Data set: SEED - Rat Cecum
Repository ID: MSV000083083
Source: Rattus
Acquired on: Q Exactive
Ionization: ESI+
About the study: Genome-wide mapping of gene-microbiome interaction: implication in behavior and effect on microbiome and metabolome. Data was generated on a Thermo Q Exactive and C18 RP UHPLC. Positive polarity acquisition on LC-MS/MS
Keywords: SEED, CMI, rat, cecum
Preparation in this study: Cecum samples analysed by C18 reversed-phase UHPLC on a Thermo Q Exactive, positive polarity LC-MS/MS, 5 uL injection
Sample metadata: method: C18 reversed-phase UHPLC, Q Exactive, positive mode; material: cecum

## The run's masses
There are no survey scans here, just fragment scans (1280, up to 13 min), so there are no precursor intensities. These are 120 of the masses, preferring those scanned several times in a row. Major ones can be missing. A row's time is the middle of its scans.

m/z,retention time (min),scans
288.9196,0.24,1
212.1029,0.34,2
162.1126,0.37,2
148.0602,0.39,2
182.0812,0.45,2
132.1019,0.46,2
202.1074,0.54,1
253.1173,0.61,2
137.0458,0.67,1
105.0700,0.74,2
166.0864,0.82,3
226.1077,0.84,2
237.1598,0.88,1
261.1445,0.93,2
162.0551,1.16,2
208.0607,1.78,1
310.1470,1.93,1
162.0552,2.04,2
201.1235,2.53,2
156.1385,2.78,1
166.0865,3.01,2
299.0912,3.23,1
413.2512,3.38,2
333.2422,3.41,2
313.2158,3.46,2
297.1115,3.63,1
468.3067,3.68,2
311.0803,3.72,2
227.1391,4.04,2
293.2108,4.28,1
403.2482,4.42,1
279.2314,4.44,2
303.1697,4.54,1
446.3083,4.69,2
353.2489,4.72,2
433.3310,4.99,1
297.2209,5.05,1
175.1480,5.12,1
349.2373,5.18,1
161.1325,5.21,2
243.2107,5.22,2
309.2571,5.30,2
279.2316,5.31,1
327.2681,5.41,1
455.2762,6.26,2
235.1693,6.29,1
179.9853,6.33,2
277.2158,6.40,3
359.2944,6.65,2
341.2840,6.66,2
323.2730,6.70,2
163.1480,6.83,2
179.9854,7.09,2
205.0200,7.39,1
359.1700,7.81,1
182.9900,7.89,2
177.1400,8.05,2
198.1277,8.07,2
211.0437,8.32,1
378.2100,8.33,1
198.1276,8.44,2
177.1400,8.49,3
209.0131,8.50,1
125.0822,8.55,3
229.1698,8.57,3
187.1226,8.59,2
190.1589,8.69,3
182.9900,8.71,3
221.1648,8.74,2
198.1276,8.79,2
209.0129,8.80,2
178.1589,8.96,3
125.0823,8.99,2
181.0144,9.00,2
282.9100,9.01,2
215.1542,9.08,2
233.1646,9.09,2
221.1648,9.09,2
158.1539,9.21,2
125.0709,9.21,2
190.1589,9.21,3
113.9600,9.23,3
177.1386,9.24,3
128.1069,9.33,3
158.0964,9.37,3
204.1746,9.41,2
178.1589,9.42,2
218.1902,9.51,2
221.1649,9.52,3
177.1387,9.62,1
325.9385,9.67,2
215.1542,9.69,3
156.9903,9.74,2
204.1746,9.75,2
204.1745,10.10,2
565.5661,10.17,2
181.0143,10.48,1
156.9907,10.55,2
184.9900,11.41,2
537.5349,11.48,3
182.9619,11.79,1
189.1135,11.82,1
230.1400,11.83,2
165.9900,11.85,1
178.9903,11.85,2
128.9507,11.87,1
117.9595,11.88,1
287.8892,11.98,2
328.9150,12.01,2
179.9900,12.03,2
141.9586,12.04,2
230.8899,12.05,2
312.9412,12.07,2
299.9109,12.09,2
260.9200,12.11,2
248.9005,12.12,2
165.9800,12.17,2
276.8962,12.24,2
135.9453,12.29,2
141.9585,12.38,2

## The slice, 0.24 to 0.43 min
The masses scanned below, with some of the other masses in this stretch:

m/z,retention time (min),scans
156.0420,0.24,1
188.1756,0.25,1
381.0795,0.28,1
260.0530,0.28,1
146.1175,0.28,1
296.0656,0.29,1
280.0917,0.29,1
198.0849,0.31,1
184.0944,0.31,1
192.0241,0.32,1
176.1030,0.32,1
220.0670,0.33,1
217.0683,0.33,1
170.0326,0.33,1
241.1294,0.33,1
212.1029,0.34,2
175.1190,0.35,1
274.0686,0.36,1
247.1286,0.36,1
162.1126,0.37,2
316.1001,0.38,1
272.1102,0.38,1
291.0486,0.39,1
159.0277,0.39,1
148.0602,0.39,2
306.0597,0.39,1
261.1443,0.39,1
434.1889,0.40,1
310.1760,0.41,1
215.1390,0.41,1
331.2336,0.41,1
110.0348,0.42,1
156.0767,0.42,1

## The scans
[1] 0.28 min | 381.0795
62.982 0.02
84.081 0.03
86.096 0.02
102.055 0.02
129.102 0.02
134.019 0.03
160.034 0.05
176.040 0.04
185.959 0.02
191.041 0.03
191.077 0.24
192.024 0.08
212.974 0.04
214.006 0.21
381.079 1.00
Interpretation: Reads as inorganic or metal-containing ion. This scan alone may not settle the call. Confidence 0.78.

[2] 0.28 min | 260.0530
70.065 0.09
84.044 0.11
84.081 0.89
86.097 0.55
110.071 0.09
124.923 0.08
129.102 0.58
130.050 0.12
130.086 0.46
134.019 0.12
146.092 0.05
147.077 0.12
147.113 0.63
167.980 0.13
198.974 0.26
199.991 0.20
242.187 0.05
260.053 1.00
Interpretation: Best ion formula, uncertain: C11H11NNaO5+. Another ion of the same compound would help confirm this.

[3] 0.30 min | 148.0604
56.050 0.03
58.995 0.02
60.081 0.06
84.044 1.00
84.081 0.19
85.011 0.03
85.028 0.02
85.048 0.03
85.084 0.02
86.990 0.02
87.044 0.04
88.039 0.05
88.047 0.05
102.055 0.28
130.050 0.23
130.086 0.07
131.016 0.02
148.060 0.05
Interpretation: Formula C5H9NO4, ion [M+H]+. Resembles glutamic acid (NC(CCC(=O)O)C(=O)O) but not peak for peak; possibly an isomer.
Annotated peaks: 56.050 = C3H6N+ loss of C2H4O4 | 84.044 = C4H6NO+ loss of CH2O2 + H2O | 85.028 = C4H5O2+ loss of CH5NO2 | 102.055 = C4H8NO2+ loss of CH2O2 | 130.050 = C5H8NO3+ loss of H2O | 148.060 = C5H10NO4+ (precursor)

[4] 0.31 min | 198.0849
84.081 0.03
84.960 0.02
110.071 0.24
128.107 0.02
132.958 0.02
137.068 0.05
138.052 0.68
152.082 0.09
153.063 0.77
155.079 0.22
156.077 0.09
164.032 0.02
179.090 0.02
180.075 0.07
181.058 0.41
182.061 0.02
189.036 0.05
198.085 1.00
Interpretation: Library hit: Citrulline; C6H13N3O3; [M+Na]+; NC(=O)NCCCC(N)C(=O)O.
Annotated peaks: 137.068 = C5H10N2NaO+ loss of CH3NO2 | 138.052 = C5H9NNaO2+ loss of CH4N2O | 153.063 = C5H10N2NaO2+ loss of CH3NO | 155.079 = C5H12N2NaO2+ loss of HNCO | 180.075 = C6H11N3NaO2+ loss of H2O | 181.058 = C6H10N2NaO3+ loss of NH3 | 198.085 = C6H13N3NaO3+ (precursor)

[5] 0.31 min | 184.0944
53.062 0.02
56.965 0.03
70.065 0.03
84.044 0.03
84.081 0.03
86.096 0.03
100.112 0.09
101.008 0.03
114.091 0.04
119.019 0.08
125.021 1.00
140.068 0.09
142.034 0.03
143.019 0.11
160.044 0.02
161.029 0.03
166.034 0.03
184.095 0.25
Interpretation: [M+Na]+ of C7H15NO3; best candidate, uncertain: Carnitine, C[N+](C)(C)CC(O)CC(=O)O. This scan alone may not settle the call. Confidence 0.64.
Annotated peaks: 100.112 = C6H14N+ loss of CHNaO3 | 125.021 = C4H6NaO3+ loss of C3H9N | 140.068 = C5H11NNaO2+ loss of C2H4O | 184.095 = C7H15NNaO3+ (precursor)
Possible structures for C7H16NO3 [M+Na]+ (probability): Carnitine, C[N+](C)(C)CC(O)CC(=O)O (0.64) | none of these (0.36)

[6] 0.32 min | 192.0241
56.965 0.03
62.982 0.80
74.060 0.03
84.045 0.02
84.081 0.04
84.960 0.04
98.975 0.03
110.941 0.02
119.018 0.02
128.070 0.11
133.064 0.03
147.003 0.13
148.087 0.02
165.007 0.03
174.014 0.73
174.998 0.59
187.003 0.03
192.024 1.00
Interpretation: Comes out with scan 3, and the two masses fit one molecule, C5H9NO4, as [M+H]+ there and [M+2Na-H]+ here. From this scan alone: Neutral losses: NH3 to 174.998, H2O to 174.014, CH3NO to 147.003, C5H7NO3 to 62.982.

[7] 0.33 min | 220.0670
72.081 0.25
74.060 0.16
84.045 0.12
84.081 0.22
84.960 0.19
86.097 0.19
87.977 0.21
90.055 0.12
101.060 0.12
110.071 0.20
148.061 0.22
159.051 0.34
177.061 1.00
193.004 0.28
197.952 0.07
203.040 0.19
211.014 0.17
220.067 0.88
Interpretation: Elutes with scan 4, and the two masses fit one molecule, C6H13N3O3, as [M+Na]+ there and [M+2Na-H]+ here. Without that clue: Neutral losses: NH3 to 203.040, HNCO to 177.061.

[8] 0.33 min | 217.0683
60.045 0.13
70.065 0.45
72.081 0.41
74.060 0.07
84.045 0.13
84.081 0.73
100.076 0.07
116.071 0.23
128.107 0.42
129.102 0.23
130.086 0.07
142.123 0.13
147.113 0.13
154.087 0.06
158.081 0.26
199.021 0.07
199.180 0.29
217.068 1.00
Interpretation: By mass alone: 84.045 C4H6NO+, 74.060 C3H8NO+, 70.065 C4H8N+, 60.045 C2H6NO+.

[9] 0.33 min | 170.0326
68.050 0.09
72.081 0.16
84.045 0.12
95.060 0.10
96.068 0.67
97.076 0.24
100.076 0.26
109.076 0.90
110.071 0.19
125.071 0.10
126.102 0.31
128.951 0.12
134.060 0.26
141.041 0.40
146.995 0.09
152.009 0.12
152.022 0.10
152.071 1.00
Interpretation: Best ion formula, uncertain: C4H9KN3O2+. Another ion of the same compound would help confirm this. Much of the strong signal is not assigned to this ion.

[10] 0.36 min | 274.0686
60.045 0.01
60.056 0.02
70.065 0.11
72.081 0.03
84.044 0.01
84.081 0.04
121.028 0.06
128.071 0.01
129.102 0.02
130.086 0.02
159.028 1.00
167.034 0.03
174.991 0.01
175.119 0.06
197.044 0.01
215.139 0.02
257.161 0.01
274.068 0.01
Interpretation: Best ion formula, uncertain: C9H17KNO6+. Another ion of the same compound would help confirm this.

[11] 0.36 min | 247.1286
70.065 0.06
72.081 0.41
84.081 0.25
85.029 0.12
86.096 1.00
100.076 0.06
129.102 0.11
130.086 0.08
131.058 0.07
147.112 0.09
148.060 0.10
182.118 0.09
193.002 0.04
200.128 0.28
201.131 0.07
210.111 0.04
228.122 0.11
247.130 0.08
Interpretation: [M+H]+ of C10H18N2O5; a weak lead is aspartylleucine, CC(C)CC(NC(=O)C(N)CC(=O)O)C(=O)O or something close to it. Confidence 0.57.
Annotated peaks: 70.065 = C4H8N+ loss of C6H11NO5 | 72.081 = C4H10N+ loss of C6H9NO5 | 84.081 = C5H10N+ loss of C5H9NO5 | 85.029 = C4H5O2+ loss of C6H14N2O3 | 86.096 = C5H12N+ loss of C5H7NO5 | 100.076 = C5H10NO+ loss of C5H9NO4 | 129.102 = C6H13N2O+ loss of C4H6O4 | 130.086 = C6H12NO2+ loss of C4H7NO3 | 147.112 = C6H15N2O2+ loss of C4H4O3 | 148.060 = C5H10NO4+ loss of C5H9NO | 247.130 = C10H19N2O5+ (precursor)

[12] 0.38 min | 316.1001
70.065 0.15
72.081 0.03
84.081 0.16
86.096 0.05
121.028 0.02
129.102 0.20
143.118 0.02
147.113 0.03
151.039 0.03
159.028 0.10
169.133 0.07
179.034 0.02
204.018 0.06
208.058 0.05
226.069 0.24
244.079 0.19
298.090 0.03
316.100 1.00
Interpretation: Likely N-Acetylmuramic Acid, CC(=O)NC1C(O)OC(CO)C(O)C1OC(C)C(=O)O (C11H19NO8, [M+Na]+). Confidence 0.75.
Annotated peaks: 70.065 = C4H8N+ | 72.081 = C4H10N+ | 84.081 = C5H10N+ | 86.096 = C5H12N+ | 121.028 = C7H5O2+ | 151.039 = C8H7O3+ | 179.034 = C9H7O4+ | 208.058 = C8H11NNaO4+ loss of C3H8O4 | 226.069 = C8H13NNaO5+ loss of C3H6O3 | 244.079 = C8H15NNaO6+ loss of C3H4O2 | 298.090 = C11H17NNaO7+ loss of H2O | 316.100 = C11H19NNaO8+ (precursor)
Possible structures for C11H19NO8 [M+Na]+ (probability): N-Acetylmuramic Acid, CC(=O)NC1C(O)OC(CO)C(O)C1OC(C)C(=O)O (0.86) | none of these (0.14)

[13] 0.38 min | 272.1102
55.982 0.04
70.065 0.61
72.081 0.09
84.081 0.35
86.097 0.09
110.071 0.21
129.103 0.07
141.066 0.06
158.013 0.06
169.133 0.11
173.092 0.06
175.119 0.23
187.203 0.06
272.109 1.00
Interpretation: By mass alone: 141.066 C6H9N2O2+, 129.103 C6H13N2O+, 110.071 C5H8N3+, 86.097 C5H12N+, 84.081 C5H10N+, 72.081 C4H10N+, 70.065 C4H8N+.

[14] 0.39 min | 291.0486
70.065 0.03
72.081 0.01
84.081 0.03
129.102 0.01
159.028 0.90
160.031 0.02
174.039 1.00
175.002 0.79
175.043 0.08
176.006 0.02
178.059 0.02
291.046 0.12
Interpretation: Tentative formulas, best first: C8H12N4O6P+ 0.28.

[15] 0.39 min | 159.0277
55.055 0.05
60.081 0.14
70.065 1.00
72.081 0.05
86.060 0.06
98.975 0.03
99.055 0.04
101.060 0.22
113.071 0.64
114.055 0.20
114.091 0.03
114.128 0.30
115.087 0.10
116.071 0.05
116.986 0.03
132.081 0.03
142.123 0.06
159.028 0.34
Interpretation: Composition C5H4N4NaO+; not identified further. Possibly formed in the source. Much of the strong signal is not assigned to this ion.

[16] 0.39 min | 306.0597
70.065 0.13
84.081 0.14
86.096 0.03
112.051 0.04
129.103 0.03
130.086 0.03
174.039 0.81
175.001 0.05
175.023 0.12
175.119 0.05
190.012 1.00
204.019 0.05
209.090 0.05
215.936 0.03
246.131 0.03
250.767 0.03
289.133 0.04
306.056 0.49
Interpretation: [M+K]+ of C10H13N5O4; best candidate, uncertain: Adenosine, Nc1ncnc2c1ncn2C1OC(CO)C(O)C1O. Another ion of the same compound would help confirm this. Confidence 0.58.
Annotated peaks: 70.065 = C4H8N+ | 84.081 = C5H10N+ | 175.001 = C5H4KN4O+ loss of C5H9NO3 | 190.012 = C5H5KN5O+ loss of C5H8O3

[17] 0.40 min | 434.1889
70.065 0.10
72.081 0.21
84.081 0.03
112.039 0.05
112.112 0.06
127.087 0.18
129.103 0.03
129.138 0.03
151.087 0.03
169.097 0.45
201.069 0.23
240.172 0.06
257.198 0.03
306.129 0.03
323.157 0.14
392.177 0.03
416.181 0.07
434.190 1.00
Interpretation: C17H32N5O4S2+; most likely C17H31N5O4S2 as [M+H]+. No structure assigned. Confidence 0.86.
Annotated peaks: 70.065 = C4H8N+ | 72.081 = C4H10N+ | 84.081 = C5H10N+ | 112.039 = C5H6NO2+ | 112.112 = C7H14N+ | 127.087 = C6H11N2O+ | 129.103 = C6H13N2O+ | 129.138 = C7H17N2+ | 151.087 = C8H11N2O+ | 169.097 = C8H13N2O2+ | 240.172 = C12H22N3O2+ loss of C5H10N2O2S2 | 257.198 = C12H25N4O2+ loss of C5H7NO2S2 | 323.157 = C12H27N4O2S2+ loss of C5H5NO2 | 392.177 = C15H30N5O3S2+ loss of C2H2O | 434.190 = C17H32N5O4S2+ (precursor)

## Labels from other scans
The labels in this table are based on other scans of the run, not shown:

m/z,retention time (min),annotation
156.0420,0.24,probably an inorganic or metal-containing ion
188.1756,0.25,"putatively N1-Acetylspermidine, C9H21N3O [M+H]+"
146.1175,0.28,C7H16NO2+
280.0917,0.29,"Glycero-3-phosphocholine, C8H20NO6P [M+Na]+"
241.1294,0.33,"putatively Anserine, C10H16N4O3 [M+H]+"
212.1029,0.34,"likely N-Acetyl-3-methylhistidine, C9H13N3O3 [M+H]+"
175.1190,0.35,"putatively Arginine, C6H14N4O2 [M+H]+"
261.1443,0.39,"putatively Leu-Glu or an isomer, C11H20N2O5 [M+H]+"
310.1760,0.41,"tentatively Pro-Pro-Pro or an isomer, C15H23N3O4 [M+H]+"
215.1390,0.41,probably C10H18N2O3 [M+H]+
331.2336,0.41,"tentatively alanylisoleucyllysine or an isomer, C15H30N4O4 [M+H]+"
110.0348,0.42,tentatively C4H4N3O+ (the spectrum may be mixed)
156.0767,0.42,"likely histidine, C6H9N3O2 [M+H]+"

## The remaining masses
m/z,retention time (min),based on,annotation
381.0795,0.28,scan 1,probably an inorganic or metal-containing ion
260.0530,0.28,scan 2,tentatively C11H11NNaO5+
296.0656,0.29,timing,probably [M+K]+ of the molecule that gives 280.0917 (Glycero-3-phosphocholine)
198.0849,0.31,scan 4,"putatively Citrulline, C6H13N3O3 [M+Na]+"
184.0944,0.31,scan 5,"tentatively Carnitine, C7H15NO3 [M+Na]+"
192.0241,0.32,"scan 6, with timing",probably [M+2Na-H]+ of the molecule that gives 148.0602 (tentatively glutamic acid or an isomer)
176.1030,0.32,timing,probably [M+H]+ of the molecule that gives 198.0849 (putatively Citrulline)
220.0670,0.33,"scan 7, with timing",probably [M+2Na-H]+ of the molecule that gives 198.0849 (putatively Citrulline)
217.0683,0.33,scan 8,unlabelled
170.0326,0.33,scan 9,tentatively C4H9KN3O2+ (the spectrum may be mixed)
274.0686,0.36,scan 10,tentatively C9H17KNO6+
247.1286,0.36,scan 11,"tentatively aspartylleucine or an isomer, C10H18N2O5 [M+H]+"
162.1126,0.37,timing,probably [M+H]+ of the molecule that gives 184.0944 (tentatively Carnitine)
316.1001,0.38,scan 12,"likely N-Acetylmuramic Acid, C11H19NO8 [M+Na]+"
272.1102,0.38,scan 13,unlabelled
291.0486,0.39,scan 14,unlabelled
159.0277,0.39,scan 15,probably C5H4N4NaO+ (the spectrum may be mixed)
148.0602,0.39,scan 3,"tentatively glutamic acid or an isomer, C5H9NO4 [M+H]+"
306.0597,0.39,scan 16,"tentatively Adenosine, C10H13N5O4 [M+K]+"
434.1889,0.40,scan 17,probably C17H31N5O4S2 [M+H]+

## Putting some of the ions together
- At 0.29 min, 2 masses probably come from one molecule, Glycero-3-phosphocholine (C8H20NO6P): 280.0917 [M+Na]+ and 296.0656 [M+K]+.
- At 0.31 min, 3 masses probably come from one molecule, putatively Citrulline (C6H13N3O3): 198.0849 [M+Na]+, 176.1030 [M+H]+ and 220.0670 [M+2Na-H]+.
- At 0.31 min, 2 masses probably come from one molecule, tentatively Carnitine (C7H15NO3): 184.0944 [M+Na]+ and 162.1126 [M+H]+.
- At 0.39 min, 2 masses probably come from one molecule, tentatively glutamic acid or an isomer (C5H9NO4): 148.0602 [M+H]+ and 192.0241 [M+2Na-H]+.